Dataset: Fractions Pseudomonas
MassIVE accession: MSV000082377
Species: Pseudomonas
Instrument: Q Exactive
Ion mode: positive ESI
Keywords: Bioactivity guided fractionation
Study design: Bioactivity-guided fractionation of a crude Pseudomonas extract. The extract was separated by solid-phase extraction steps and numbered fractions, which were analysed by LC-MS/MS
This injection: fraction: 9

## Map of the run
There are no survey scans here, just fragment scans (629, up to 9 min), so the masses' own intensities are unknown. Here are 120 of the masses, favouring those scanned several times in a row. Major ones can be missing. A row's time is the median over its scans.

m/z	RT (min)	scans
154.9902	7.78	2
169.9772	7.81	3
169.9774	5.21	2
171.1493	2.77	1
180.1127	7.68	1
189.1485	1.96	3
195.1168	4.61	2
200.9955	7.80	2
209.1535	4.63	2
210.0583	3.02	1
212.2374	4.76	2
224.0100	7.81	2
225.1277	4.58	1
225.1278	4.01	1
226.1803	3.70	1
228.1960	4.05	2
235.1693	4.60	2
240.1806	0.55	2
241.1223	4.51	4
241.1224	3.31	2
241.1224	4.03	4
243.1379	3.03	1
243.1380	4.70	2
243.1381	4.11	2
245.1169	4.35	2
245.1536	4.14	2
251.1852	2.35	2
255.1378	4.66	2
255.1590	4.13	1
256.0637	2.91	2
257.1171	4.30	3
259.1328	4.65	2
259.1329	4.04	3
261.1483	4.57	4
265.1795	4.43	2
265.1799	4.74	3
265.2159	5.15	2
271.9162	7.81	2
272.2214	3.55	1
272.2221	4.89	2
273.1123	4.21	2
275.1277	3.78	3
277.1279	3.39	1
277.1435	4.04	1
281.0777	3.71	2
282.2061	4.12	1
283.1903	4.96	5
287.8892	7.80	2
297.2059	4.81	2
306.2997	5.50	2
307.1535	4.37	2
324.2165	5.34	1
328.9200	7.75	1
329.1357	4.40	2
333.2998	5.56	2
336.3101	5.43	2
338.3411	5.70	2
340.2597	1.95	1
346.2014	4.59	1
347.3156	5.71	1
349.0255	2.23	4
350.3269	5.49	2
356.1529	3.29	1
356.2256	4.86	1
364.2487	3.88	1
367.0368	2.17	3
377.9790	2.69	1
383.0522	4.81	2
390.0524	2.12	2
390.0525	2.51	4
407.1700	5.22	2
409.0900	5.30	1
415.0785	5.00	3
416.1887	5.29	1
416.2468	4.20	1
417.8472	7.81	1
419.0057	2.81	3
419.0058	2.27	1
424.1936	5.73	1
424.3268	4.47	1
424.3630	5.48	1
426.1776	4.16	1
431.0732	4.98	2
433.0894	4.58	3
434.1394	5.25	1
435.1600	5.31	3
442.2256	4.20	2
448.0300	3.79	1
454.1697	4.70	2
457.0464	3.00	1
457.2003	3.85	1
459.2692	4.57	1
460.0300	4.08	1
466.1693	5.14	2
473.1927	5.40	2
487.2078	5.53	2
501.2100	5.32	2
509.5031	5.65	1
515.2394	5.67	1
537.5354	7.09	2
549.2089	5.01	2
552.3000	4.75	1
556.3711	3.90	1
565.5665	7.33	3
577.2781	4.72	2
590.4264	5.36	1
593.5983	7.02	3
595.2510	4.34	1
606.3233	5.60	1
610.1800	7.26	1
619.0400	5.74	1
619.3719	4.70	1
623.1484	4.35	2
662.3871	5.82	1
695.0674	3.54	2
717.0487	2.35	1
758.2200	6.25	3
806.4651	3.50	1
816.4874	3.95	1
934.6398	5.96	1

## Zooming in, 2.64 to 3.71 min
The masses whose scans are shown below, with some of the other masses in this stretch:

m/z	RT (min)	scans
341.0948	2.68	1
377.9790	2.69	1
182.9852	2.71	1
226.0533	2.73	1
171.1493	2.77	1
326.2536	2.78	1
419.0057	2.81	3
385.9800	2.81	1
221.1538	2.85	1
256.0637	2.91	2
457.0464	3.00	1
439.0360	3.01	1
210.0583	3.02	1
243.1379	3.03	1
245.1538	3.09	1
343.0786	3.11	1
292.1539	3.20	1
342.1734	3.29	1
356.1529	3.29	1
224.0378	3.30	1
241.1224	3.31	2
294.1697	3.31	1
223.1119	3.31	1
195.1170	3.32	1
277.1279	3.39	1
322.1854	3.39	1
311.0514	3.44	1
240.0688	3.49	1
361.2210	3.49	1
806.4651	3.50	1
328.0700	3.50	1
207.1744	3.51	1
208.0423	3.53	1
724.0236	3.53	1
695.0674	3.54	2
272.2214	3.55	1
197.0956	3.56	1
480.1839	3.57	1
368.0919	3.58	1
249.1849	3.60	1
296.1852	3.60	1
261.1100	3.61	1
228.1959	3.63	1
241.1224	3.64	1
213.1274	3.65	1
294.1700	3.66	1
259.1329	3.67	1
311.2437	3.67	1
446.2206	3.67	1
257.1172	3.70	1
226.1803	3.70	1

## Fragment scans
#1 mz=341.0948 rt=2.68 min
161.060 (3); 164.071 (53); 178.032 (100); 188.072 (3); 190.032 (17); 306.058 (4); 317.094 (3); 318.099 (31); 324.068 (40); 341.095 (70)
Ion formula probably C18H17N2O3S+. Confidence 0.64.
Assigned peaks: 341.095: C18H17N2O3S+ precursor | 324.068: C18H14NO3S+ loss of NH3 | 190.032: C10H8NOS+ | 178.032: C9H8NOS+ | 164.071: C9H10NO2+

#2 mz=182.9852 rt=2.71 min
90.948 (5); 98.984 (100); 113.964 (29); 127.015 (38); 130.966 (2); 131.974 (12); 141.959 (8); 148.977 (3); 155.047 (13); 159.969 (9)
Reads as inorganic or metal-containing ion. Confidence 0.80.

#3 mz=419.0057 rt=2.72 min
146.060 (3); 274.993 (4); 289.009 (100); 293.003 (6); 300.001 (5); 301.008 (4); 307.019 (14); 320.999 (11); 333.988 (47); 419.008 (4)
Reads as iron adduct ion (FeC17H15O9+). Confidence 0.53.

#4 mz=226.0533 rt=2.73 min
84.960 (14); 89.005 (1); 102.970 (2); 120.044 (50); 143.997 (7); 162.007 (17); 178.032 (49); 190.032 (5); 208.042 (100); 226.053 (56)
C10H12NO3S+; most likely C10H11NO3S as [M+H]+. No structure assigned. Confidence 0.95.
Ranked candidates for C10H11NO3S [M+H]+: OCC1N=C(c2ccccc2O)SC1O (in silico) 0.05 | Oc1ccccc1C1=NC(C(O)O)CS1 (in silico) 0.04 | OCC1(O)CSC(c2ccccc2O)=N1 (in silico) 0.03 | not listed 0.88
Assigned peaks: 226.053: C10H12NO3S+ precursor | 208.042: C10H10NO2S+ loss of H2O | 190.032: C10H8NOS+ loss of 2 H2O | 178.032: C9H8NOS+ loss of CH4O2 | 120.044: C7H6NO+

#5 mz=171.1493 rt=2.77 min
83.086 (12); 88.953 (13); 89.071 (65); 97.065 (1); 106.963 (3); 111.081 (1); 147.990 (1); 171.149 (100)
C9H19N2O+; most likely C9H18N2O as [M+H]+. No structure assigned. Confidence 0.93.
Ranked candidates for C9H18N2O [M+H]+: 2-amino-N-cyclohexylpropanamide, CC(N)C(=O)NC1CCCCC1 0.08 | 2-(methylamino)-N-(1-methylcyclopentyl)acetamide, CNCC(=O)NC1(C)CCCC1 0.04 | 1-Cyclohexyl-3-ethylurea, CCNC(=O)NC1CCCCC1 0.04 | not listed 0.84
Assigned peaks: 171.149: C9H19N2O+ precursor | 89.071: C3H9N2O+ loss of C6H10 | 83.086: C6H11+ loss of C3H8N2O

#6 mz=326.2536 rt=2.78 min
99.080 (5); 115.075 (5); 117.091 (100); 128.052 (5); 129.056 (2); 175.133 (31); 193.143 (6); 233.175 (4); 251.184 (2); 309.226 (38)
Tentatively PPG (5), CC(O)COC(C)COC(C)COC(C)COC(C)CO or a related isomer (C15H32O6, [M+NH4]+). Confidence 0.57. Class: Organooxygen compounds.
Ranked candidates for C15H32O6 [M+NH4]+: PPG (5), CC(O)COC(C)COC(C)COC(C)COC(C)CO 0.33 | OCCCOCCCOCCCOCCCOCCCO 0.22 | CC(O)COCC(C)OCC(C)OCC(C)OCC(C)O (in silico) 0.06 | CC(O)COC(C)COCC(C)OCC(C)OCC(C)O 0.04 | CC(O)COCC(C)OC(C)COCC(C)OC(C)CO 0.03 | not listed 0.32
Assigned peaks: 309.226: C15H33O6+ loss of NH3 | 233.175: C12H25O4+ | 193.143: C9H21O4+ | 175.133: C9H19O3+ | 117.091: C6H13O2+ | 115.075: C6H11O2+ | 99.080: C6H11O+

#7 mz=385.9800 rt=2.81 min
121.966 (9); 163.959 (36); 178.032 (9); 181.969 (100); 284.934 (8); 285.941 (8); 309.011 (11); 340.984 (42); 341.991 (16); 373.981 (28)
Reads as inorganic or metal-containing ion. Confidence 0.80.

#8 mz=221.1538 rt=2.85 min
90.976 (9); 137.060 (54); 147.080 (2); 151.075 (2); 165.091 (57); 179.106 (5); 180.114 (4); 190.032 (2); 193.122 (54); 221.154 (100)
Ion formula C14H21O2+; adduct and structure open. Confidence 0.99.
Assigned peaks: 221.154: C14H21O2+ precursor | 193.122: C12H17O2+ loss of C2H4 | 179.106: C11H15O2+ loss of C3H6 | 165.091: C10H13O2+ loss of C4H8 | 137.060: C8H9O2+ loss of C6H12

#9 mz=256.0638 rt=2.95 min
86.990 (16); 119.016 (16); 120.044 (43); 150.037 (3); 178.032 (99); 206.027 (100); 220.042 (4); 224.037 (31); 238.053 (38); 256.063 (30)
C11H14NO4S+; most likely C11H13NO4S as [M+H]+. No structure assigned. Confidence 0.98.
Assigned peaks: 256.063: C11H14NO4S+ precursor | 238.053: C11H12NO3S+ loss of H2O | 224.037: C10H10NO3S+ loss of CH4O | 206.027: C10H8NO2S+ | 178.032: C9H8NOS+ loss of C2H6O3 | 120.044: C7H6NO+ | 119.016: C4H7O2S+ | 86.990: C3H3OS+

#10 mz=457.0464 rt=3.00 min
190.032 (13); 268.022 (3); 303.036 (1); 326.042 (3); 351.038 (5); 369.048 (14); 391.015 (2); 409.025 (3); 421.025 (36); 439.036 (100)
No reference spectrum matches. Ranked ion formulas (unconfirmed): C22H14N2NaO6S+ 0.30. Losses from the precursor: H2O to 439.036, 2 H2O to 421.025.

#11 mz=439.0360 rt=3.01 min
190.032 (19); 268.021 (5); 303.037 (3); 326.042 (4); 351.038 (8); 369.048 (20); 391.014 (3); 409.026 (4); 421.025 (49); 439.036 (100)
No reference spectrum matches. Ranked ion formulas (unconfirmed): C22H10F3N2O3S+ 0.09. Losses from the precursor: H2O to 421.025.

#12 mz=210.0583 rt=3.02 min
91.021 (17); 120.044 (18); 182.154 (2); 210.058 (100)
Tentatively Aerugine, OCC1CSC(c2ccccc2O)=N1 (C10H11NO2S, [M+H]+). Confidence 0.68.
Ranked candidates for C10H11NO2S [M+H]+: Aerugine, OCC1CSC(c2ccccc2O)=N1 0.68 | O=C1C=CC=CC1=C1NC(CO)CS1 0.06 | not listed 0.26
Assigned peaks: 210.058: C10H12NO2S+ precursor | 120.044: C7H6NO+ loss of C3H6OS | 91.021: C3H7OS+

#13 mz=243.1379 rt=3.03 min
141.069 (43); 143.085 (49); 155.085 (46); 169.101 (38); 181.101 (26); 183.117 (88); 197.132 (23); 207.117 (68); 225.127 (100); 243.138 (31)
Ion formula C16H19O2+; adduct and structure open. Confidence 1.00.
Assigned peaks: 243.138: C16H19O2+ precursor | 225.127: C16H17O+ loss of H2O | 207.117: C16H15+ loss of 2 H2O | 197.132: C15H17+ loss of CH2O2 | 183.117: C14H15+ loss of C2H4O2 | 181.101: C14H13+ loss of C2H6O2 | 169.101: C13H13+ loss of C3H6O2 | 155.085: C12H11+ loss of C4H8O2 | 143.085: C11H11+ | 141.069: C11H9+

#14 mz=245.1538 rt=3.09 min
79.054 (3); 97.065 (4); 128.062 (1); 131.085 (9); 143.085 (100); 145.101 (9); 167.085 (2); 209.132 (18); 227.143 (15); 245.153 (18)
Ion formula C16H21O2+; adduct and structure open. Confidence 1.00.
Assigned peaks: 245.153: C16H21O2+ precursor | 227.143: C16H19O+ loss of H2O | 209.132: C16H17+ loss of 2 H2O | 145.101: C11H13+ | 143.085: C11H11+ | 131.085: C10H11+

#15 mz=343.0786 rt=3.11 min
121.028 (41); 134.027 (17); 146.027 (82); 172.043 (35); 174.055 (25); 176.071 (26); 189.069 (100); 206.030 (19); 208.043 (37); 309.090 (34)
C14H19N2O4S2+; most likely C14H18N2O4S2 as [M+H]+. No structure assigned. Confidence 0.71.
Assigned peaks: 309.090: C14H17N2O4S+ loss of H2S | 208.043: C10H10NO2S+ | 206.030: C7H12NO2S2+ | 189.069: C7H13N2O2S+ | 176.071: C10H10NO2+ | 174.055: C10H8NO2+ | 172.043: C7H10NO2S+ | 146.027: C5H8NO2S+ | 134.027: C4H8NO2S+ | 121.028: C7H5O2+

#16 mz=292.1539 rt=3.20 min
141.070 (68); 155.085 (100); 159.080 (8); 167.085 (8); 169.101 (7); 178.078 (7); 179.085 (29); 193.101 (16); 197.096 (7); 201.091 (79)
Ion formula C16H22NO4+; adduct and structure open. Confidence 0.98.
Assigned peaks: 201.091: C13H13O2+ loss of C3H9NO2 | 197.096: C14H13O+ | 193.101: C15H13+ | 179.085: C14H11+ | 169.101: C13H13+ | 167.085: C13H11+ | 159.080: C11H11O+ | 155.085: C12H11+ | 141.070: C11H9+

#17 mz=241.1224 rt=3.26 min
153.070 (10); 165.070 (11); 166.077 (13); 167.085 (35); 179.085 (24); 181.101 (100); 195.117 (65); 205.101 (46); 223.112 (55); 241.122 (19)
Ion formula C16H17O2+; adduct and structure open. Confidence 1.00.
Assigned peaks: 241.122: C16H17O2+ precursor | 223.112: C16H15O+ loss of H2O | 205.101: C16H13+ loss of 2 H2O | 195.117: C15H15+ loss of CH2O2 | 181.101: C14H13+ loss of C2H4O2 | 179.085: C14H11+ loss of C2H6O2 | 167.085: C13H11+ loss of C3H6O2 | 166.077: C13H10+• | 165.070: C13H9+ loss of C3H8O2 | 153.070: C12H9+ loss of C4H8O2

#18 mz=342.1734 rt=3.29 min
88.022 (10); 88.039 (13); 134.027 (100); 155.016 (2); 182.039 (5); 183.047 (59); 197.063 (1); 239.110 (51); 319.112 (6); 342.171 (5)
C17H28NO4S+; most likely C17H27NO4S as [M+H]+. No structure assigned. Confidence 0.87. Class: Carboxylic acids and derivatives.
Assigned peaks: 342.171: C17H28NO4S+ precursor | 239.110: C13H19O2S+ | 183.047: C9H11O2S+ | 134.027: C4H8NO2S+ | 88.039: C3H6NO2+ | 88.022: C3H6NS+

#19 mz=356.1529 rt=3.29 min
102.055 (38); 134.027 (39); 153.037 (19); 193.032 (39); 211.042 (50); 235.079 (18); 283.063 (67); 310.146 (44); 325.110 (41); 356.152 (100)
Ion formula C17H26NO5S+; adduct and structure open. Confidence 0.99. Class: Carboxylic acids and derivatives.
Assigned peaks: 356.152: C17H26NO5S+ precursor | 325.110: C16H21O5S+ loss of CH5N | 310.146: C16H24NO3S+ loss of CH2O2 | 283.063: C13H15O5S+ loss of C4H11N | 235.079: C13H15O2S+ | 211.042: C10H11O3S+ | 193.032: C10H9O2S+ | 153.037: C8H9OS+ | 134.027: C4H8NO2S+ | 102.055: C4H8NO2+

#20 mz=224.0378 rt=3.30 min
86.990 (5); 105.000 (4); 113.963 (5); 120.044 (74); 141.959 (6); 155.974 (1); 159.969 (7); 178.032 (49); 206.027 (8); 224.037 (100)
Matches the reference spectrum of Dihydroaeruginoic acid. Formula C10H9NO3S, ion [M+H]+, structure O=C(O)C1CSC(c2ccccc2O)=N1.
Assigned peaks: 224.037: C10H10NO3S+ precursor | 178.032: C9H8NOS+ loss of CH2O2 | 120.044: C7H6NO+ | 105.000: C3H5O2S+ | 86.990: C3H3OS+

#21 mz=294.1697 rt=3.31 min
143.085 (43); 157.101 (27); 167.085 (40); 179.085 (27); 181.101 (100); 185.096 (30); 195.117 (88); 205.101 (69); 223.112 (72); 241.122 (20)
C16H24NO4+; most likely C16H20O4 as [M+NH4]+. No structure assigned. Confidence 0.73.
Assigned peaks: 241.122: C16H17O2+ loss of 2 H2O + NH3 | 223.112: C16H15O+ | 205.101: C16H13+ | 195.117: C15H15+ | 185.096: C13H13O+ | 181.101: C14H13+ | 179.085: C14H11+ | 167.085: C13H11+ | 157.101: C12H13+ | 143.085: C11H11+

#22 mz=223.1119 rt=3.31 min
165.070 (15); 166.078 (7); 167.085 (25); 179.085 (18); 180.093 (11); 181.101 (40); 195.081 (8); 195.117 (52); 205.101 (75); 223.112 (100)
Ion formula C16H15O+; adduct and structure open. Confidence 1.00.
Assigned peaks: 223.112: C16H15O+ precursor | 205.101: C16H13+ loss of H2O | 195.117: C15H15+ loss of CO | 195.081: C14H11O+ loss of C2H4 | 181.101: C14H13+ loss of C2H2O | 180.093: C14H12+• | 179.085: C14H11+ loss of C2H4O | 167.085: C13H11+ loss of C3H4O | 165.070: C13H9+ loss of C3H6O

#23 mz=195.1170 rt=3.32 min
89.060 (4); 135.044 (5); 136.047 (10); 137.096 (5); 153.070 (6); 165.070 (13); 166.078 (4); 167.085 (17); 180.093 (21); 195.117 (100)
Ion formula C15H15+; adduct and structure open. Confidence 1.00.
Assigned peaks: 195.117: C15H15+ precursor | 180.093: C14H12+• | 167.085: C13H11+ loss of C2H4 | 166.078: C13H10+• | 165.070: C13H9+ loss of C2H6 | 153.070: C12H9+ loss of C3H6

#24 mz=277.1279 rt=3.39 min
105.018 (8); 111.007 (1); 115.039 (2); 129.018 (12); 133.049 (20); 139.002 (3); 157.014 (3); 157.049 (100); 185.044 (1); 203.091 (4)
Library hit: Triethyl citrate; C12H20O7; [M+H]+; CCOC(=O)CC(O)(CC(=O)OCC)C(=O)OCC.
Assigned peaks: 203.091: C9H15O5+ loss of C3H6O2 | 157.049: C7H9O4+ | 133.049: C5H9O4+ | 129.018: C5H5O4+ | 115.039: C5H7O3+ | 105.018: C3H5O4+

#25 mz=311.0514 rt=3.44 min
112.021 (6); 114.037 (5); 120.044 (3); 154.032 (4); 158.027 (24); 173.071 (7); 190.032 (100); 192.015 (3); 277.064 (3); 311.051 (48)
[M+H]+ of C13H14N2O3S2, probably O=C(O)C1CSC(C2CSC(c3ccccc3O)=N2)N1. Confidence 0.76. Class: Carboxylic acids and derivatives.
Ranked candidates for C13H14N2O3S2 [M+H]+: O=C(O)C1CSC(C2CSC(c3ccccc3O)=N2)N1 0.76 | not listed 0.24
Assigned peaks: 311.051: C13H15N2O3S2+ precursor | 190.032: C10H8NOS+ | 173.071: C10H9N2O+ | 158.027: C6H8NO2S+ | 154.032: C7H8NOS+ | 114.037: C5H8NS+ | 112.021: C5H6NS+

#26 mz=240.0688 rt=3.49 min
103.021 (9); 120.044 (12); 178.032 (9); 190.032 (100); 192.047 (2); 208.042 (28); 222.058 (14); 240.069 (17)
C11H14NO3S+; most likely C11H13NO3S as [M+H]+. No structure assigned. Confidence 0.97.
Ranked candidates for C11H13NO3S [M+H]+: COC(O)C1CSC(c2ccccc2O)=N1 (in silico) 0.09 | COCC1(O)CSC(c2ccccc2O)=N1 (in silico) 0.04 | COC1(CO)CSC(c2ccccc2O)=N1 (in silico) 0.03 | COC1SC(c2ccccc2O)=NC1CO (in silico) 0.03 | not listed 0.81
Assigned peaks: 240.069: C11H14NO3S+ precursor | 222.058: C11H12NO2S+ loss of H2O | 208.042: C10H10NO2S+ loss of CH4O | 190.032: C10H8NOS+ | 178.032: C9H8NOS+ loss of C2H6O2 | 120.044: C7H6NO+ | 103.021: C4H7OS+

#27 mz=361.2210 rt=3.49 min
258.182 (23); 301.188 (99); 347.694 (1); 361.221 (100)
Ion formula probably C17H30N4NaO3+. Confidence 0.52.
Assigned peaks: 361.221: C17H30N4NaO3+ precursor | 301.188: C16H26N2NaO2+ loss of CH4N2O | 258.182: C15H25NNaO+

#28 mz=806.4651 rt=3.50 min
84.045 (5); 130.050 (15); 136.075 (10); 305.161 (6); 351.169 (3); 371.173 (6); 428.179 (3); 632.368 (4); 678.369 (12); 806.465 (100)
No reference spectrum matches. No formula scored well. Low-mass fragments fit 130.050 C5H8NO3+, 84.045 C4H6NO+. Possible markers: 84.045 (glutamate or glutamine fragment).

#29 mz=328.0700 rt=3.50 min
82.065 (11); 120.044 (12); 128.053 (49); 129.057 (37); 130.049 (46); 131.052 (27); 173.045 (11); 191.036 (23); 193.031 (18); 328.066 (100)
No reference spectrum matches. No formula scored well. Low-mass fragments fit 82.065 C5H8N+.

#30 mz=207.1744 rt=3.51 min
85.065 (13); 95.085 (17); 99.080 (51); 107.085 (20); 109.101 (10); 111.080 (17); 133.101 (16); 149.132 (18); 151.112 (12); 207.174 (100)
C14H23O+; most likely C14H22O as [M+H]+. No structure assigned. Confidence 0.74.
Assigned peaks: 207.174: C14H23O+ precursor | 151.112: C10H15O+ loss of C4H8 | 149.132: C11H17+ loss of C3H6O | 133.101: C10H13+ loss of C4H10O | 111.080: C7H11O+ loss of C7H12 | 109.101: C8H13+ loss of C6H10O | 107.085: C8H11+ | 99.080: C6H11O+ | 95.085: C7H11+ | 85.065: C5H9O+

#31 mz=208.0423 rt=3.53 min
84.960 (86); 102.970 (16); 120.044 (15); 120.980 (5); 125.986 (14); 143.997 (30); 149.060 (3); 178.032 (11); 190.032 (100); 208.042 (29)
Ion formula C10H10NO2S+; adduct and structure open. Possibly formed in the source.

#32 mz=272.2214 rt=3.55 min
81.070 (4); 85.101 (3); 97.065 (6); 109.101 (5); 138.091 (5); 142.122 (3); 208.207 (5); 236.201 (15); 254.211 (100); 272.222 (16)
C15H30NO3+; most likely C15H29NO3 as [M+H]+. No structure assigned. Confidence 0.89.
Assigned peaks: 272.222: C15H30NO3+ precursor | 254.211: C15H28NO2+ loss of H2O | 236.201: C15H26NO+ loss of 2 H2O | 208.207: C14H26N+ loss of CH2O2 + H2O | 138.091: C8H12NO+ | 109.101: C8H13+ | 97.065: C6H9O+

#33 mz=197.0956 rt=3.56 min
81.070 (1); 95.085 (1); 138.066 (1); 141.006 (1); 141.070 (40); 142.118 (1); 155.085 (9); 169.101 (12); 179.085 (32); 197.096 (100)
C14H13O+; most likely C14H12O as [M+H]+. No structure assigned. Confidence 0.98.
Ranked candidates for C14H12O [M+H]+: 1-Keto-1,2,3,4-tetrahydrophenanthrene, O=C1CCCc2c1ccc1ccccc21 0.08 | 2,3-dihydro-1H-phenanthren-4-one, O=C1CCCc2ccc3ccccc3c21 0.06 | not listed 0.86
Assigned peaks: 197.096: C14H13O+ precursor | 179.085: C14H11+ loss of H2O | 169.101: C13H13+ loss of CO | 155.085: C12H11+ loss of C2H2O | 141.070: C11H9+ loss of C3H4O

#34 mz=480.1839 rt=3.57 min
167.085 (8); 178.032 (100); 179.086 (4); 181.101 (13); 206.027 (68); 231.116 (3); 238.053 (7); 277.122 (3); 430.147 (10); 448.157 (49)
C27H30NO5S+; most likely C27H29NO5S as [M+H]+. No structure assigned. Confidence 0.80.
Assigned peaks: 448.157: C26H26NO4S+ loss of CH4O | 430.147: C26H24NO3S+ | 238.053: C11H12NO3S+ | 206.027: C10H8NO2S+ | 181.101: C14H13+ | 178.032: C9H8NOS+ | 167.085: C13H11+

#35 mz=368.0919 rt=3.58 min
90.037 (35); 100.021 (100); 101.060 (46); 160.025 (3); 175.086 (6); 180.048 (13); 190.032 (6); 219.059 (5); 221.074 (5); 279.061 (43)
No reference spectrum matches. No formula scored well. Low-mass fragments fit 101.060 C5H9O2+.

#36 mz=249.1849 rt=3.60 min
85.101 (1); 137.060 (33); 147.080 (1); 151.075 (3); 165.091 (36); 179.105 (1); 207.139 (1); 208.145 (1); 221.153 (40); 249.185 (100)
Ion formula C16H25O2+; adduct and structure open. Confidence 1.00.
Assigned peaks: 249.185: C16H25O2+ precursor | 221.153: C14H21O2+ loss of C2H4 | 165.091: C10H13O2+ loss of C6H12 | 151.075: C9H11O2+ loss of C7H14 | 137.060: C8H9O2+

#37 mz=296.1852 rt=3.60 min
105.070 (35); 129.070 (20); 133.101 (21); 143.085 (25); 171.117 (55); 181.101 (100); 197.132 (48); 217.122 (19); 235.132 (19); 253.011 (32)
C16H26NO4+; most likely C16H22O4 as [M+NH4]+. No structure assigned. Confidence 0.80.
Assigned peaks: 235.132: C14H19O3+ loss of C2H7NO | 217.122: C14H17O2+ | 197.132: C15H17+ | 181.101: C14H13+ | 171.117: C13H15+ | 143.085: C11H11+ | 133.101: C10H13+ | 129.070: C10H9+ | 105.070: C8H9+

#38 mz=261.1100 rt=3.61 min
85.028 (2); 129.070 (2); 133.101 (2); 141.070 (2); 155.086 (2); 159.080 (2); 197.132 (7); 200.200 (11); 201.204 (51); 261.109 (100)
Ion formula C13H18NaO4+; adduct and structure open. This ion alone may not settle the call.

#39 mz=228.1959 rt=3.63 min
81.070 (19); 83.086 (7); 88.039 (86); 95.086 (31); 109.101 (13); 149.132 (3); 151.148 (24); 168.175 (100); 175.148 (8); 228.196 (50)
C13H26NO2+; most likely C13H25NO2 as [M+H]+. No structure assigned. Confidence 0.83.
Assigned peaks: 228.196: C13H26NO2+ precursor | 175.148: C13H19+ loss of 2 H2O + NH3 | 168.175: C11H22N+ loss of C2H4O2 | 151.148: C11H19+ loss of C2H7NO2 | 109.101: C8H13+ | 95.086: C7H11+ | 88.039: C3H6NO2+ | 83.086: C6H11+ | 81.070: C6H9+

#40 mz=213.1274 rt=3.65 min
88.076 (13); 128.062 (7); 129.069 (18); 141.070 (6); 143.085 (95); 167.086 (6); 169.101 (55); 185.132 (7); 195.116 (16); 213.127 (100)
Ion formula C15H17O+; adduct and structure open. Confidence 1.00.
Assigned peaks: 213.127: C15H17O+ precursor | 195.116: C15H15+ loss of H2O | 185.132: C14H17+ loss of CO | 169.101: C13H13+ loss of C2H4O | 167.086: C13H11+ loss of C2H6O | 143.085: C11H11+ loss of C4H6O | 141.070: C11H9+ loss of C4H8O | 129.069: C10H9+ loss of C5H8O

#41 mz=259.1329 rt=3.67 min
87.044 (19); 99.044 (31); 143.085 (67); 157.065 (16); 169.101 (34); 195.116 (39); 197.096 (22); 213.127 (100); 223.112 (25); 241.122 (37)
Ion formula C16H19O3+; adduct and structure open. Confidence 1.00.
Assigned peaks: 241.122: C16H17O2+ loss of H2O | 223.112: C16H15O+ loss of 2 H2O | 213.127: C15H17O+ loss of CH2O2 | 197.096: C14H13O+ loss of C2H6O2 | 195.116: C15H15+ loss of CH2O2 + H2O | 169.101: C13H13+ loss of C3H6O3 | 157.065: C11H9O+ | 143.085: C11H11+ | 99.044: C5H7O2+ | 87.044: C4H7O2+

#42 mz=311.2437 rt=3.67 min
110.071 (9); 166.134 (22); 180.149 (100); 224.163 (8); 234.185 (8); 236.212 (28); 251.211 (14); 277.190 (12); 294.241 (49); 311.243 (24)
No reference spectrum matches. Ranked ion formulas (unconfirmed): C16H31N4O2+ 0.24. Losses from the precursor: C2H5NO2 to 236.212. Low-mass fragments fit 110.071 C5H8N3+.

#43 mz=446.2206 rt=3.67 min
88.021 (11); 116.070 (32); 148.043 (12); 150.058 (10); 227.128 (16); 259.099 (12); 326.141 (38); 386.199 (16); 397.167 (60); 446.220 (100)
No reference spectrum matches. Ranked ion formulas (unconfirmed): C21H36NO7S+ 0.88. If right, neutral C21H35NO7S, [M+H]+. Under C21H36NO7S+: assigned product ions: 397.167 C20H29O6S+, 386.199 C19H32NO5S+, 326.141 C16H24NO4S+, 259.099 C12H19O4S+, 227.128 C12H19O4+, 150.058 C5H12NO2S+, 148.043 C5H10NO2S+, 116.070 C5H10NO2+, 88.021 C3H6NS+. Losses from the precursor: C2H4O2 to 386.199.

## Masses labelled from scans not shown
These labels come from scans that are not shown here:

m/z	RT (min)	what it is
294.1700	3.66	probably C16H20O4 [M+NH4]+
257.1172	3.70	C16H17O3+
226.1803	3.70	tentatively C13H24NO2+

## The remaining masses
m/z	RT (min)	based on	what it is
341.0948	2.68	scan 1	tentatively C18H17N2O3S+
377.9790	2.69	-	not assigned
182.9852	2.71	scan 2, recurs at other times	probably an inorganic or metal-containing ion (perhaps background, or a peak's tail)
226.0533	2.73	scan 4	probably C10H11NO3S [M+H]+
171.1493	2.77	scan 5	probably C9H18N2O [M+H]+
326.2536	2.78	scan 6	tentatively PPG (5) or an isomer, C15H32O6 [M+NH4]+, usually a lab contaminant
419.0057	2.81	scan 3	probably an iron adduct ion
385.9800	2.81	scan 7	probably an inorganic or metal-containing ion
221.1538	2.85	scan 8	C14H21O2+
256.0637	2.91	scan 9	probably C11H13NO4S [M+H]+
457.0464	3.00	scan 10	not assigned
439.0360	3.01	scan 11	not assigned
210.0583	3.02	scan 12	tentatively Aerugine, C10H11NO2S [M+H]+
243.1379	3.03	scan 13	C16H19O2+
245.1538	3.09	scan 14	C16H21O2+
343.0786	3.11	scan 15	probably C14H18N2O4S2 [M+H]+
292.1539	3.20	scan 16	C16H22NO4+
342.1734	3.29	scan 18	probably C17H27NO4S [M+H]+
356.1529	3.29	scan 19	C17H26NO5S+
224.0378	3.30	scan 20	putatively Dihydroaeruginoic acid, C10H9NO3S [M+H]+
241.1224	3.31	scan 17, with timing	probably [M+H-2H2O]+ of the molecule that gives 294.1697 (C16H20O4)
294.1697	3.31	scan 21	probably C16H20O4 [M+NH4]+
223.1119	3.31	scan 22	C16H15O+
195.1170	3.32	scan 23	C15H15+
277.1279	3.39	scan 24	putatively Triethyl citrate, C12H20O7 [M+H]+, usually a lab contaminant
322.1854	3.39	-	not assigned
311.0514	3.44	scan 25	likely O=C(O)C1CSC(C2CSC(c3ccccc3O)=N2)N1, C13H14N2O3S2 [M+H]+
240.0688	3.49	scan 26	probably C11H13NO3S [M+H]+
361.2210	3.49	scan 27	tentatively C17H30N4NaO3+
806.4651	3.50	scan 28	not assigned
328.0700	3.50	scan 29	not assigned
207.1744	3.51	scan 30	probably C14H22O [M+H]+
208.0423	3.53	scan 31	probably C10H10NO2S+
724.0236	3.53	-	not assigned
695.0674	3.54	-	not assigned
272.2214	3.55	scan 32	probably C15H29NO3 [M+H]+
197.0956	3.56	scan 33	probably C14H12O [M+H]+
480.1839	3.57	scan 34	probably C27H29NO5S [M+H]+
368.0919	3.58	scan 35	not assigned
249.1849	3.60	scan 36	C16H25O2+
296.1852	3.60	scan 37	probably C16H22O4 [M+NH4]+
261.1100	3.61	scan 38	probably C13H18NaO4+
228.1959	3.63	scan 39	probably C13H25NO2 [M+H]+
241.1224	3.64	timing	probably [M+H-2H2O]+ of the molecule that gives 294.1700 (C16H20O4)
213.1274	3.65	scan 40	C15H17O+
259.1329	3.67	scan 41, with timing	probably [M+H-H2O]+ of the molecule that gives 294.1700 (C16H20O4)
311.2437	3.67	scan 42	not assigned
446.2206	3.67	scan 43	not assigned

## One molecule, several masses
- At 3.31 min, 2 masses probably come from one molecule, C16H20O4: 294.1697 [M+NH4]+ and 241.1224 [M+H-2H2O]+.
- At 3.66 min, 3 masses probably come from one molecule, C16H20O4: 294.1700 [M+NH4]+, 259.1329 [M+H-H2O]+ and 241.1224 [M+H-2H2O]+.